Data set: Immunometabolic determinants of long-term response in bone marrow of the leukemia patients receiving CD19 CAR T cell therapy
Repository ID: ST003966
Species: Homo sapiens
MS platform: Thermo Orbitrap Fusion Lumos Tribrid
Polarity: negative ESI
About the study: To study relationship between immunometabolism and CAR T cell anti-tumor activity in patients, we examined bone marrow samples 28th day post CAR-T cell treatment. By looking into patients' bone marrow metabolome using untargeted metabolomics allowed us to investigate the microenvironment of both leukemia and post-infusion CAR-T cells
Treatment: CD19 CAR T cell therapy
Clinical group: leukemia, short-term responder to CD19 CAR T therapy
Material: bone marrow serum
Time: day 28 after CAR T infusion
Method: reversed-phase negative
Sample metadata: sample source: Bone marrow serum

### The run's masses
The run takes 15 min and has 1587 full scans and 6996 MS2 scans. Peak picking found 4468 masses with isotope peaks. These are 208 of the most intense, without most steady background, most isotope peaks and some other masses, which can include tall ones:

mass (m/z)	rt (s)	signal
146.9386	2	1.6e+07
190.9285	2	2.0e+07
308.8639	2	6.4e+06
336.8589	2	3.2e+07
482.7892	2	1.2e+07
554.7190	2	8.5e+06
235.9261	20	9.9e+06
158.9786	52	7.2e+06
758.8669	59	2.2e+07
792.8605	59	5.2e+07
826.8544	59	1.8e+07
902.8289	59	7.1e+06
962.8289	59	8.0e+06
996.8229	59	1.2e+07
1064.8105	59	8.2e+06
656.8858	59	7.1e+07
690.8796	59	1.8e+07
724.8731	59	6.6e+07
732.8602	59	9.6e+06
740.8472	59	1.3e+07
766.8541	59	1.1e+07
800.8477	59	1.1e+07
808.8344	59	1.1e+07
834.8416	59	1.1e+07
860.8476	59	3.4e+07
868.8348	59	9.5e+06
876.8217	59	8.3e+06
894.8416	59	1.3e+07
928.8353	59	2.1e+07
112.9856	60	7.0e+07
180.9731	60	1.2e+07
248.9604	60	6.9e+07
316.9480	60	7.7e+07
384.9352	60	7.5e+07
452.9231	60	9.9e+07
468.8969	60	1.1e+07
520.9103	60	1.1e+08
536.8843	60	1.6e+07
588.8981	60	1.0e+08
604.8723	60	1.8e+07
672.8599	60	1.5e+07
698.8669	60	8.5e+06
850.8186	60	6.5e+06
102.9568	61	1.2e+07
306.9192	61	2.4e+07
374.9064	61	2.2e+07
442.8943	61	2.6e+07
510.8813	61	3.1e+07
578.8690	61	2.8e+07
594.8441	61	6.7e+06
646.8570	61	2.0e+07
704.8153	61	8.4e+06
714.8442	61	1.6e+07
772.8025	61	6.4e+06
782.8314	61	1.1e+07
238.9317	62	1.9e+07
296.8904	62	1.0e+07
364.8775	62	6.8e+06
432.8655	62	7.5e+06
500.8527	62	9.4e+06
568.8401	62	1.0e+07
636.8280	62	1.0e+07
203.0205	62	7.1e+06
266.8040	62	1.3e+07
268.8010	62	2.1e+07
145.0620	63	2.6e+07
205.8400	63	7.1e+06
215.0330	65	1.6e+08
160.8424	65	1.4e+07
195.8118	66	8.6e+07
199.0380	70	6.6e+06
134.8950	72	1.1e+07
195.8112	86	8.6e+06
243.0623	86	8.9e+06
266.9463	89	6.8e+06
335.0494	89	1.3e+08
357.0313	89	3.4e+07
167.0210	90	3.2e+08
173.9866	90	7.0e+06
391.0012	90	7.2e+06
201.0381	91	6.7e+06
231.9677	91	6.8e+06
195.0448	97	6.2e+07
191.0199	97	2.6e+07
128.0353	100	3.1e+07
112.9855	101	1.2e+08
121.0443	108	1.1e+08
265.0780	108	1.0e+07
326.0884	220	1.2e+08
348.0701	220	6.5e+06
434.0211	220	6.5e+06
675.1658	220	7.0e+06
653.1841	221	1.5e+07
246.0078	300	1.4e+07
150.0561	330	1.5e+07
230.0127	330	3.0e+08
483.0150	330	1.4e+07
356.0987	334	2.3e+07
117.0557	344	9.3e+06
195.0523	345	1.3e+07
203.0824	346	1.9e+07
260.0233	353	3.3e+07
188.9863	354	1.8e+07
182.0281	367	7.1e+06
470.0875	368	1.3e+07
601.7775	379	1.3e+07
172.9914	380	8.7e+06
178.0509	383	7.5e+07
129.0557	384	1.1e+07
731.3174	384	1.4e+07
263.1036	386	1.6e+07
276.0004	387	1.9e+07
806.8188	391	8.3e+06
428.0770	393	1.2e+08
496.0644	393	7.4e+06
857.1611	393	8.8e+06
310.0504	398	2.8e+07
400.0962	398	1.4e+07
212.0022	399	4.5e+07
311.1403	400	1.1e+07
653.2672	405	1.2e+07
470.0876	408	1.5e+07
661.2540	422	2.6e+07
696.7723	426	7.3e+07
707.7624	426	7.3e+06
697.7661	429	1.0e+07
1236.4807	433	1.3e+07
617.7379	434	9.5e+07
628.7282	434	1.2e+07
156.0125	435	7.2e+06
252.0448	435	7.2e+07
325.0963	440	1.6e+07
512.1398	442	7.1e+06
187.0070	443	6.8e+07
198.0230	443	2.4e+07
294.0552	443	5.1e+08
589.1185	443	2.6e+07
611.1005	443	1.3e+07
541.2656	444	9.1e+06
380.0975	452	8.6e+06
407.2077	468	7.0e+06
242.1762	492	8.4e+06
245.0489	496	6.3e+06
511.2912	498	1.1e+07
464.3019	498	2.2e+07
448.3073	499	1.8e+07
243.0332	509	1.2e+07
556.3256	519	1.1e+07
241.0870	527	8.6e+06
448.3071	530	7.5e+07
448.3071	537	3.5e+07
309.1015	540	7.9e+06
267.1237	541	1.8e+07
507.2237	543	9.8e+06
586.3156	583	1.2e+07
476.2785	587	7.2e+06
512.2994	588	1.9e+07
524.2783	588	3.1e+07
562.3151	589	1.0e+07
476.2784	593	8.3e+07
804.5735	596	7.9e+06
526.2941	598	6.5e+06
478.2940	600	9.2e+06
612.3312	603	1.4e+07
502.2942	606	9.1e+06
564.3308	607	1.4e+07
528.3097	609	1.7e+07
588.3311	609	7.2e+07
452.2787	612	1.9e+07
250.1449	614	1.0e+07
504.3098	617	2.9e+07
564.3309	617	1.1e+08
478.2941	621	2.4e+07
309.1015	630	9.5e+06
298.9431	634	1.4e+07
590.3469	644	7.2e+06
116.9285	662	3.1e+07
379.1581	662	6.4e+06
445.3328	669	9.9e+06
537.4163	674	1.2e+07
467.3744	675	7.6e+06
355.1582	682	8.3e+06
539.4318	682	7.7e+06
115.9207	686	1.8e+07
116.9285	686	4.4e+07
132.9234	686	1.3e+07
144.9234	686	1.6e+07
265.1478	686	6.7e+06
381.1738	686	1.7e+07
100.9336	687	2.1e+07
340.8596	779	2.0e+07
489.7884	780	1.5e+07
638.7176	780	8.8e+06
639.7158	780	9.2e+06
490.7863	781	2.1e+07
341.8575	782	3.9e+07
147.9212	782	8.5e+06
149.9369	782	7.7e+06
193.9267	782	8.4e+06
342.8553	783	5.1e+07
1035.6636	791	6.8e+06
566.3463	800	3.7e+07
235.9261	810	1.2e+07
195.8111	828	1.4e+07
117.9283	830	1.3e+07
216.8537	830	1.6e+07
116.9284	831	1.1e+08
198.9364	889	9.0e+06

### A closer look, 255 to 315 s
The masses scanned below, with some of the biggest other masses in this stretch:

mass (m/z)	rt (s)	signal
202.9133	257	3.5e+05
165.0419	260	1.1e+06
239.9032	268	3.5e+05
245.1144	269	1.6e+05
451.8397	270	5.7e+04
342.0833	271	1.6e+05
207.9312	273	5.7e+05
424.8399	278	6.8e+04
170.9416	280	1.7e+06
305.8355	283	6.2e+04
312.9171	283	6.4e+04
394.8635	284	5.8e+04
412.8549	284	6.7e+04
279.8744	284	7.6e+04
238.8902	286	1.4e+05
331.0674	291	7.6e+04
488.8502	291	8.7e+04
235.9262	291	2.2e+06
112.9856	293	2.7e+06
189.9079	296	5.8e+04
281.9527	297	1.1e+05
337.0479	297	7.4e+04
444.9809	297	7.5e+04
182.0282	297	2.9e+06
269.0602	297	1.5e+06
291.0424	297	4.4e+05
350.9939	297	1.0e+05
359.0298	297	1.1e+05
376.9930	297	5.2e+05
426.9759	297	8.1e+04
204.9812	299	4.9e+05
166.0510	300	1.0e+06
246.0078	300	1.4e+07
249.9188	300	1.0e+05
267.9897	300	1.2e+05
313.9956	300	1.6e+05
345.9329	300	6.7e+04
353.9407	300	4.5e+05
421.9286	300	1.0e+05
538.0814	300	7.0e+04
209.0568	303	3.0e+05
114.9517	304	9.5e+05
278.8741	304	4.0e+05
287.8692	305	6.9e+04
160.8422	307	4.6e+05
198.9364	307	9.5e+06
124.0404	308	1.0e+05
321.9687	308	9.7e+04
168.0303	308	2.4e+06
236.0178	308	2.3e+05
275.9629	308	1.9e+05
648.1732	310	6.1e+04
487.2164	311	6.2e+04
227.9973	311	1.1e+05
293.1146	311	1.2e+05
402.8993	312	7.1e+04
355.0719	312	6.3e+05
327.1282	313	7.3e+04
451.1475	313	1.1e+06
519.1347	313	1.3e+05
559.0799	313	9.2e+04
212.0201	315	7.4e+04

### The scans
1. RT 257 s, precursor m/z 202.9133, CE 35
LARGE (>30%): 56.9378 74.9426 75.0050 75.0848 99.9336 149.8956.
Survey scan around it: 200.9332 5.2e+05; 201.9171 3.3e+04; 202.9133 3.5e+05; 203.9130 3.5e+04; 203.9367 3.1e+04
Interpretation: Reads as inorganic or metal-containing ion. (p = 0.65)

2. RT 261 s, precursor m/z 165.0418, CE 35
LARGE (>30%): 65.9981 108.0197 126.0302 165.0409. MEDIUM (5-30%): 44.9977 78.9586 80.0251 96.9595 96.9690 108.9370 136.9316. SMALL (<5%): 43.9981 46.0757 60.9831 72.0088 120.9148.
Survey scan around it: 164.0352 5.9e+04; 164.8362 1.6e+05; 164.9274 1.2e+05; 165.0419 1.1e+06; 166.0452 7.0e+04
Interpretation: Level 3: C6H6N4O2 | [M-H]- | 1-Methylxanthine or isomer | Cn1c(=O)[nH]c2nc[nH]c2c1=O.
Peak assignments: 44.9977: CHO2- (C5H4N4 lost); 65.9981: C3NO- (C3H5N3O lost); 80.0251: C3H2N3- (C3H3NO2 lost); 108.0197: C4H2N3O- (C2H3NO lost); 126.0302: C4H4N3O2- (C2HN lost); 165.0409: precursor

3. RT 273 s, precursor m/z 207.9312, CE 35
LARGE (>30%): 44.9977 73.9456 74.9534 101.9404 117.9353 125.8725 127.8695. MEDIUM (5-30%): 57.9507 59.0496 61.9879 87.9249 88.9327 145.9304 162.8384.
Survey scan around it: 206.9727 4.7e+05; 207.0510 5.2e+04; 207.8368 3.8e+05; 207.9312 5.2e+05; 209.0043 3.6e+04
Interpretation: Reads as inorganic or metal-containing ion. (p = 0.80)

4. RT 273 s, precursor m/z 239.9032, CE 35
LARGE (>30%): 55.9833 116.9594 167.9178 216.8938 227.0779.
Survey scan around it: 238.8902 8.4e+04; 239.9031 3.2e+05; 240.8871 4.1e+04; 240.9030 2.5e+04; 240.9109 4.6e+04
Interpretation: Reads as inorganic or metal-containing ion. (p = 0.65)

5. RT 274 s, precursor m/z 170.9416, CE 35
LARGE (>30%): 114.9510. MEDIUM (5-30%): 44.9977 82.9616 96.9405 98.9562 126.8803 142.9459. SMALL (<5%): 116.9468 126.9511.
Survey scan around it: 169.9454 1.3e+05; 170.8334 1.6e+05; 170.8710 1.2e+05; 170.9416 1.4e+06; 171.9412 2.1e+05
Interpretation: Reads as inorganic or metal-containing ion. (p = 0.80)

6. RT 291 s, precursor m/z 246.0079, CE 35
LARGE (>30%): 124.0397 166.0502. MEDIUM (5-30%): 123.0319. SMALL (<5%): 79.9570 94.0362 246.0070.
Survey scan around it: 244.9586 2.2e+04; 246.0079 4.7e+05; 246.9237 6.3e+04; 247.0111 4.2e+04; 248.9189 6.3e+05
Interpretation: Likely formula C8H9NO6S ([M-H]-, ion C8H8NO6S-). (p = 0.99).
Peak assignments: 123.0319: C6H5NO2-•; 124.0397: C6H6NO2- (C2H2O4S lost); 166.0502: C8H8NO3- (SO3 lost); 246.0070: precursor

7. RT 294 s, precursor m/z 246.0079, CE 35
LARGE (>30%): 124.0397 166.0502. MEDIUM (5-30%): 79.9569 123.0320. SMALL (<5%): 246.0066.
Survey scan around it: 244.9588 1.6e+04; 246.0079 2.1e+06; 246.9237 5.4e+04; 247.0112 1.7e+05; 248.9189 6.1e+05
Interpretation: Likely formula C8H9NO6S ([M-H]-, ion C8H8NO6S-). (p = 0.99).
Peak assignments: 123.0320: C6H5NO2-•; 124.0397: C6H6NO2- (C2H2O4S lost); 166.0502: C8H8NO3- (SO3 lost); 246.0066: precursor

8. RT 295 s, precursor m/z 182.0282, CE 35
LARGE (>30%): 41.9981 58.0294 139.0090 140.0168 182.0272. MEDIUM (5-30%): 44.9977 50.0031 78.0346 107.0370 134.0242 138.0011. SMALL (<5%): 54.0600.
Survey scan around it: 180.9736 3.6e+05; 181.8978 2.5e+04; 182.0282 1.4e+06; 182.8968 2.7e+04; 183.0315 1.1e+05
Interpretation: Ion formula C8H8NO2S-; adduct and structure open. (p = 1.00).
Peak assignments: 41.9981: CNO- (C7H8OS lost); 44.9977: CHO2- (C7H7NS lost); 50.0031: C3N- (C5H8O2S lost); 58.0294: C2H4NO- (C6H4OS lost); 78.0346: C5H4N- (C3H4O2S lost); 134.0242: C7H4NO2- (CH4S lost); 138.0011: C6H4NOS- (C2H4O lost); 139.0090: C6H5NOS-•; 140.0168: C6H6NOS- (C2H2O lost); 182.0272: precursor

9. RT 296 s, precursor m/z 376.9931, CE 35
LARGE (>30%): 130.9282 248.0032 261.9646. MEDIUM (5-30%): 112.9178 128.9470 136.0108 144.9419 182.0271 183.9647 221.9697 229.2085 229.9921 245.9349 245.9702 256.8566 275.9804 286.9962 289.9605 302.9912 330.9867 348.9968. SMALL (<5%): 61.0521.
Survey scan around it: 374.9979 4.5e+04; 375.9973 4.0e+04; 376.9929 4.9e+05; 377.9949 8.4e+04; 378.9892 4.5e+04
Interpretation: Losses from the precursor: CO to 348.9968, CH2O2 to 330.9867, C2H2O3 to 302.9912.

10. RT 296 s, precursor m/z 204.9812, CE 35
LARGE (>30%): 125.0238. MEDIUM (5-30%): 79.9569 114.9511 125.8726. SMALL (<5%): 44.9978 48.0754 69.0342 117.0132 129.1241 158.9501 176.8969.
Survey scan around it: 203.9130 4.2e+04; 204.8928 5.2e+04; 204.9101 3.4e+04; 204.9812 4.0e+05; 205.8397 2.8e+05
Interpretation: Ion formula C6H5O6S-; adduct and structure open. (p = 1.00).
Peak assignments: 125.0238: C6H5O3- (SO3 lost)

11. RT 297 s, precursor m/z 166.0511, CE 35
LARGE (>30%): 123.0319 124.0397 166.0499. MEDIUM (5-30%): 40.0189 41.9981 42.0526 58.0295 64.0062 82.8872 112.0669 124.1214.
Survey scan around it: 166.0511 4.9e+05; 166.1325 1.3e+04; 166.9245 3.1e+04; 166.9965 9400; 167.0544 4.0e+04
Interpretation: Ion formula C8H8NO3-; adduct and structure open. (p = 1.00).
Peak assignments: 40.0189: C2H2N- (C6H6O3 lost); 41.9981: CNO- (C7H8O2 lost); 58.0295: C2H4NO- (C6H4O2 lost); 123.0319: C6H5NO2-•; 124.0397: C6H6NO2- (C2H2O lost); 166.0499: precursor

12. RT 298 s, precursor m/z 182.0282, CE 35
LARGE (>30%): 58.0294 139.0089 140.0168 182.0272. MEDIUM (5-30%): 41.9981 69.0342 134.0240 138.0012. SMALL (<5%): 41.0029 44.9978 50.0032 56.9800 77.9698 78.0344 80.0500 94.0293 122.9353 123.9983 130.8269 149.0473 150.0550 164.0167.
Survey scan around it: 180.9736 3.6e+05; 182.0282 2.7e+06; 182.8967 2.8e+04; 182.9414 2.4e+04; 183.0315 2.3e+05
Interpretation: Ion formula C8H8NO2S-; adduct and structure open. (p = 1.00).
Peak assignments: 41.0029: C2HO- (C6H7NOS lost); 41.9981: CNO- (C7H8OS lost); 44.9978: CHO2- (C7H7NS lost); 50.0032: C3N- (C5H8O2S lost); 56.9800: C2HS- (C6H7NO2 lost); 58.0294: C2H4NO- (C6H4OS lost); 69.0342: C4H5O- (C4H3NOS lost); 78.0344: C5H4N- (C3H4O2S lost); 80.0500: C5H6N- (C3H2O2S lost); 94.0293: C5H4NO- (C3H4OS lost); 134.0240: C7H4NO2- (CH4S lost); 138.0012: C6H4NOS- (C2H4O lost); 139.0089: C6H5NOS-•; 140.0168: C6H6NOS- (C2H2O lost); 150.0550: C8H8NO2- (S lost); 164.0167: C8H6NOS- (H2O lost); 182.0272: precursor

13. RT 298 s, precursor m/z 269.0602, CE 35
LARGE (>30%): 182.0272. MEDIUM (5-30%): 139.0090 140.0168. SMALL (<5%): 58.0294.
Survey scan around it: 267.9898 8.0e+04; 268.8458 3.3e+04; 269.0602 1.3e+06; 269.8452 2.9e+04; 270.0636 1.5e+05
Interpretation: [M-H]- of C11H14N2O4S, probably 3-(Cystein-S-yl)paracetamol, CC(=O)Nc1ccc(O)c(SCC(N)C(=O)O)c1. (p = 0.72).
Structure candidates for C11H14N2O4S [M-H]-, most likely first: 3-(Cystein-S-yl)paracetamol, CC(=O)Nc1ccc(O)c(SCC(N)C(=O)O)c1 (0.72); CC(=O)Nc1ccc(O)cc1SCC(N)C(=O)O (0.06); not listed (0.22)
Peak assignments: 140.0168: C6H6NOS- (C5H7NO3 lost); 182.0272: C8H8NO2S- (C3H5NO2 lost)

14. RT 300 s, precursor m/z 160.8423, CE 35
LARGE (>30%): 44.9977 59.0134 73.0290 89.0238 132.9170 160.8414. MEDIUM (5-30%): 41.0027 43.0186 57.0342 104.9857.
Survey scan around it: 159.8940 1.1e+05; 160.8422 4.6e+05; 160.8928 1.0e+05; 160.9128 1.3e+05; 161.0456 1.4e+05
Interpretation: Not annotated.

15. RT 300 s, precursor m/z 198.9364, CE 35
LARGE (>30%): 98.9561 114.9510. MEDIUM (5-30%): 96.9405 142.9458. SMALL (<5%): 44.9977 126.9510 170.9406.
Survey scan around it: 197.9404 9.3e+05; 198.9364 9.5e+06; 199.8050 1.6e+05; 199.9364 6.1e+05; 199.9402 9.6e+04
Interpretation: Reads as inorganic or metal-containing ion. (p = 0.80)

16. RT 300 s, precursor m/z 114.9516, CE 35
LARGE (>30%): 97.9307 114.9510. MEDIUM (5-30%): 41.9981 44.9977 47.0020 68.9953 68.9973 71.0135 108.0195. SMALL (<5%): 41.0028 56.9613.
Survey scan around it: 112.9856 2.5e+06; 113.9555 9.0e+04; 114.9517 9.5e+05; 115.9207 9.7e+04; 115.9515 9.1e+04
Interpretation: No confident match or formula.

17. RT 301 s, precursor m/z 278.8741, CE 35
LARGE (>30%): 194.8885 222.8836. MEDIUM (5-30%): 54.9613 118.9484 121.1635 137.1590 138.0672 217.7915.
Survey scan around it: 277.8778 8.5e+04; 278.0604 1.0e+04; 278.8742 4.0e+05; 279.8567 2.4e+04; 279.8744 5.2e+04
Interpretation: Reads as inorganic or metal-containing ion. (p = 0.65)

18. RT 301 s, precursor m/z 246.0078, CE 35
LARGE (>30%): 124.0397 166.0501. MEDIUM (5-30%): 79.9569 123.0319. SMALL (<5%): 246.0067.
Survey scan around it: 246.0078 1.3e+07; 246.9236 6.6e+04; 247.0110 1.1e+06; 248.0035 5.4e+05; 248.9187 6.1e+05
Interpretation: Likely formula C8H9NO6S ([M-H]-, ion C8H8NO6S-). (p = 0.99). Likely class: Organic sulfuric acids and derivatives.
Peak assignments: 123.0319: C6H5NO2-•; 124.0397: C6H6NO2- (C2H2O4S lost); 166.0501: C8H8NO3- (SO3 lost); 246.0067: precursor

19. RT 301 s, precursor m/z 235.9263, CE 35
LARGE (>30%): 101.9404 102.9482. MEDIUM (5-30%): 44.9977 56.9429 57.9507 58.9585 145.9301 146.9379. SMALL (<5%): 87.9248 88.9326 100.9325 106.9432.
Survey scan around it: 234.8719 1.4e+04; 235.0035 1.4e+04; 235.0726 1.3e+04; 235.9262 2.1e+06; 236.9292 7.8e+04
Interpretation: Reads as inorganic or metal-containing ion. (p = 0.80)

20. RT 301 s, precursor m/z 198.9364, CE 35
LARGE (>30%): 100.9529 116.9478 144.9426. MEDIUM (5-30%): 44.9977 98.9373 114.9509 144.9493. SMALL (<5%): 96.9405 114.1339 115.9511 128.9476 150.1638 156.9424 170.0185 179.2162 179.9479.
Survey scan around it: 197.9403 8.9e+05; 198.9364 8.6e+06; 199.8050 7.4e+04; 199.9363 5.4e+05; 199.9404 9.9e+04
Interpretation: Reads as inorganic or metal-containing ion. (p = 0.80)

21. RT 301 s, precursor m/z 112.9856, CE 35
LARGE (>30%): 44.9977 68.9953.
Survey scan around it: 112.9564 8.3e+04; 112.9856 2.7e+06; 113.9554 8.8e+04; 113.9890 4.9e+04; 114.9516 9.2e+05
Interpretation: [M-H]- of C2HF3O2, probably Trifluoroacetic acid, O=C(O)C(F)(F)F. (p = 0.81).
Structure candidates for C2HF3O2 [M-H]-, most likely first: Trifluoroacetic acid, O=C(O)C(F)(F)F (0.81); not listed (0.19)
Peak assignments: 68.9953: CF3- (CO2 lost)

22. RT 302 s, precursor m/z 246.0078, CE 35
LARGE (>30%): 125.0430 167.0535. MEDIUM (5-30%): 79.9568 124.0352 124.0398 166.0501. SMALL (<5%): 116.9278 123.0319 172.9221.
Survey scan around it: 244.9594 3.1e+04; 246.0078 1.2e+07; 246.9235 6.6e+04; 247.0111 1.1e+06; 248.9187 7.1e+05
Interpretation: Ion formula C8H8NO6S-; adduct and structure open. A better scan would help confirm this. Some main peaks are unassigned, so the spectrum may be mixed.

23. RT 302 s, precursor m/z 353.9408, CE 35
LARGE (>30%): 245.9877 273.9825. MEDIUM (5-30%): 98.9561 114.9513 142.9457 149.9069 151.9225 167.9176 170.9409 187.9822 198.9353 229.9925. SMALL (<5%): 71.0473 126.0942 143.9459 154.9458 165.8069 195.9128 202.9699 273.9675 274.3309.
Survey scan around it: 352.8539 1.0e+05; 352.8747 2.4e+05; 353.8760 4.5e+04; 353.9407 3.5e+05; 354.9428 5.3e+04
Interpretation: Reads as inorganic or metal-containing ion. (p = 0.65)

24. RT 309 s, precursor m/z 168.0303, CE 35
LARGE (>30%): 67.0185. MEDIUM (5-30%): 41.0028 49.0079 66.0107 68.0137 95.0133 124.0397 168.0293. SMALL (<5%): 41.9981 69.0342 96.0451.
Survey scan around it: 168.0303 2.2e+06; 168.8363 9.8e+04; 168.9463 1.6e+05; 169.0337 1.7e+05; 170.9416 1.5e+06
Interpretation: Putatively N-(2-furoyl)glycine (C7H7NO4, [M-H]-): O=C(NCC(=O)O)c1ccco1.
Peak assignments: 41.0028: C2HO- (C5H5NO3 lost); 49.0079: C4H- (C3H5NO4 lost); 66.0107: C4H2O-•; 67.0185: C4H3O- (C3H3NO3 lost); 68.0137: C3H2NO- (C4H4O3 lost); 69.0342: C4H5O- (C3HNO3 lost); 95.0133: C5H3O2- (C2H3NO2 lost); 96.0451: C5H6NO- (C2O3 lost); 124.0397: C6H6NO2- (CO2 lost); 168.0293: precursor

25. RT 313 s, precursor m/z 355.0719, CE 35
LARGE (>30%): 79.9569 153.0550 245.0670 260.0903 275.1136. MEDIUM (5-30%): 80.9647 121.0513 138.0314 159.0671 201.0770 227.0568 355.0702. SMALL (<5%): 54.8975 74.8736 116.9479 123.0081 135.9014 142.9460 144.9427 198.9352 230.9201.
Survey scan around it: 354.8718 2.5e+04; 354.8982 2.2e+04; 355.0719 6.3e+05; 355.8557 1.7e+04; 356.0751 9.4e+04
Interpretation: Likely formula C13H16N4O6S ([M-H]-, ion C13H15N4O6S-). (p = 0.92). Likely class: Organic sulfuric acids and derivatives.
Peak assignments: 80.9647: HO3S-; 121.0513: C5H5N4-; 138.0314: C7H6O3-•; 153.0550: C8H9O3-; 159.0671: C8H7N4- (C5H8O6S lost); 201.0770: C10H9N4O- (C3H6O5S lost); 227.0568: C11H7N4O2-; 245.0670: C11H9N4O3- (C2H6O3S lost); 260.0903: C12H12N4O3-•; 275.1136: C13H15N4O3- (SO3 lost); 355.0702: precursor

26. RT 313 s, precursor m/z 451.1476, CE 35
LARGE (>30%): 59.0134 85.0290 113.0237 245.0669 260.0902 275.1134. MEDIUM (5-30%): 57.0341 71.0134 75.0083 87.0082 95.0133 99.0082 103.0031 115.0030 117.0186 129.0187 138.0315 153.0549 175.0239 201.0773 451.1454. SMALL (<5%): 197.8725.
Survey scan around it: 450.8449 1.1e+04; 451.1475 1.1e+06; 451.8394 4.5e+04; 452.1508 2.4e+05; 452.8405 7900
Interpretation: Likely formula C19H24N4O9 ([M-H]-, ion C19H23N4O9-). (p = 0.96).
Structure candidates for C19H24N4O9 [M-H]-, most likely first: COc1cc(Cc2cnc(N)nc2N)cc(OC)c1OC1OC(C(=O)O)C(O)C(O)C1O (in silico) (0.09); COc1cc(Cc2cnc(N)nc2N)cc(OC2OC(C(=O)O)C(O)C(O)C2O)c1OC (in silico) (0.03); not listed (0.88)
Peak assignments: 57.0341: C3H5O-; 59.0134: C2H3O2-; 71.0134: C3H3O2-; 75.0083: C2H3O3-; 85.0290: C4H5O2-; 87.0082: C3H3O3-; 95.0133: C5H3O2-; 99.0082: C4H3O3-; 103.0031: C3H3O4-; 113.0237: C5H5O3-; 115.0030: C4H3O4-; 117.0186: C4H5O4-; 129.0187: C5H5O4-; 153.0549: C8H9O3-; 175.0239: C6H7O6-; 201.0773: C10H9N4O-; 245.0669: C11H9N4O3-; 260.0902: C12H12N4O3-•; 275.1134: C13H15N4O3- (C6H8O6 lost); 451.1454: precursor

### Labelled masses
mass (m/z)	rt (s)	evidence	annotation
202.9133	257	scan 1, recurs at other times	probably an inorganic or metal-containing ion (perhaps background, or a peak's tail)
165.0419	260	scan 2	tentatively 1-Methylxanthine or an isomer, C6H6N4O2 [M-H]-
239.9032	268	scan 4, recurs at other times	probably an inorganic or metal-containing ion (perhaps background, or a peak's tail)
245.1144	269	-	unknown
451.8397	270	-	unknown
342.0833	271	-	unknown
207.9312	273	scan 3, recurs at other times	probably an inorganic or metal-containing ion (perhaps background, or a peak's tail)
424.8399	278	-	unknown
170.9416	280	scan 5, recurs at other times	probably an inorganic or metal-containing ion (perhaps background, or a peak's tail)
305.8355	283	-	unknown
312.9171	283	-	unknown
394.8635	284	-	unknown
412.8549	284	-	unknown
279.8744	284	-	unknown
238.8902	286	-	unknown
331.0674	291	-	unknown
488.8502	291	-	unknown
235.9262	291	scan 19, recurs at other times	probably an inorganic or metal-containing ion (perhaps background, or a peak's tail)
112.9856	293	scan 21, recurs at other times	likely Trifluoroacetic acid, C2HF3O2 [M-H]-, usually a lab contaminant (perhaps background, or a peak's tail)
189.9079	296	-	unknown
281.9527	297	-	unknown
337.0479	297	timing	probably [M-H+HCOONa]- of the molecule that gives 269.0602 (likely 3-(Cystein-S-yl)paracetamol)
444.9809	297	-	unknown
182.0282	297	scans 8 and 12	C8H8NO2S-
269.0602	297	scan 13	likely 3-(Cystein-S-yl)paracetamol, C11H14N2O4S [M-H]-
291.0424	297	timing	probably [M+Na-2H]- of the molecule that gives 269.0602 (likely 3-(Cystein-S-yl)paracetamol)
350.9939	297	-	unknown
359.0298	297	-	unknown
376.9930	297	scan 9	unknown
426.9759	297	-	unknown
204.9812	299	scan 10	C6H5O6S-
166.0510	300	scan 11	C8H8NO3-
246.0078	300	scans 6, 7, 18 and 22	probably C8H9NO6S [M-H]-
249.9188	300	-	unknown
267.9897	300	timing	probably [M+Na-2H]- of the molecule that gives 246.0078 (C8H9NO6S)
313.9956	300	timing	probably [M-H+HCOONa]- of the molecule that gives 246.0078 (C8H9NO6S)
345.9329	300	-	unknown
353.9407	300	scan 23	probably an inorganic or metal-containing ion
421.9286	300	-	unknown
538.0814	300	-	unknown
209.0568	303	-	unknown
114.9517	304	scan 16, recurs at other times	unknown (perhaps background, or a peak's tail)
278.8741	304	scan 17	probably an inorganic or metal-containing ion
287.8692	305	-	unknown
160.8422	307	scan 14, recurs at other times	unknown (perhaps background, or a peak's tail)
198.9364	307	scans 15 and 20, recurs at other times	probably an inorganic or metal-containing ion (perhaps background, or a peak's tail)
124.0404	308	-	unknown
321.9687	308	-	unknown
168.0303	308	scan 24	putatively N-(2-furoyl)glycine, C7H7NO4 [M-H]-
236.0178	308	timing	probably [M-H+HCOONa]- of the molecule that gives 168.0303 (putatively N-(2-furoyl)glycine)
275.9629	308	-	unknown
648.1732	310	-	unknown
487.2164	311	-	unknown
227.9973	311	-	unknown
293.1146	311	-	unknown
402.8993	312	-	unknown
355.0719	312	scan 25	probably C13H16N4O6S [M-H]-
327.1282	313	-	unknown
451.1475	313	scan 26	probably C19H24N4O9 [M-H]-
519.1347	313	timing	probably [M-H+HCOONa]- of the molecule that gives 451.1475 (C19H24N4O9)
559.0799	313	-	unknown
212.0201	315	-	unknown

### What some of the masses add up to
- At 297 s, 3 masses probably come from one molecule, likely 3-(Cystein-S-yl)paracetamol (C11H14N2O4S): 269.0602 [M-H]-, 291.0424 [M+Na-2H]- and 337.0479 [M-H+HCOONa]-.
- At 300 s, 3 masses probably come from one molecule, C8H9NO6S: 246.0078 [M-H]-, 267.9897 [M+Na-2H]- and 313.9956 [M-H+HCOONa]-.
- At 308 s, 2 masses probably come from one molecule, putatively N-(2-furoyl)glycine (C7H7NO4): 168.0303 [M-H]- and 236.0178 [M-H+HCOONa]-.
- At 313 s, 2 masses probably come from one molecule, C19H24N4O9: 451.1475 [M-H]- and 519.1347 [M-H+HCOONa]-.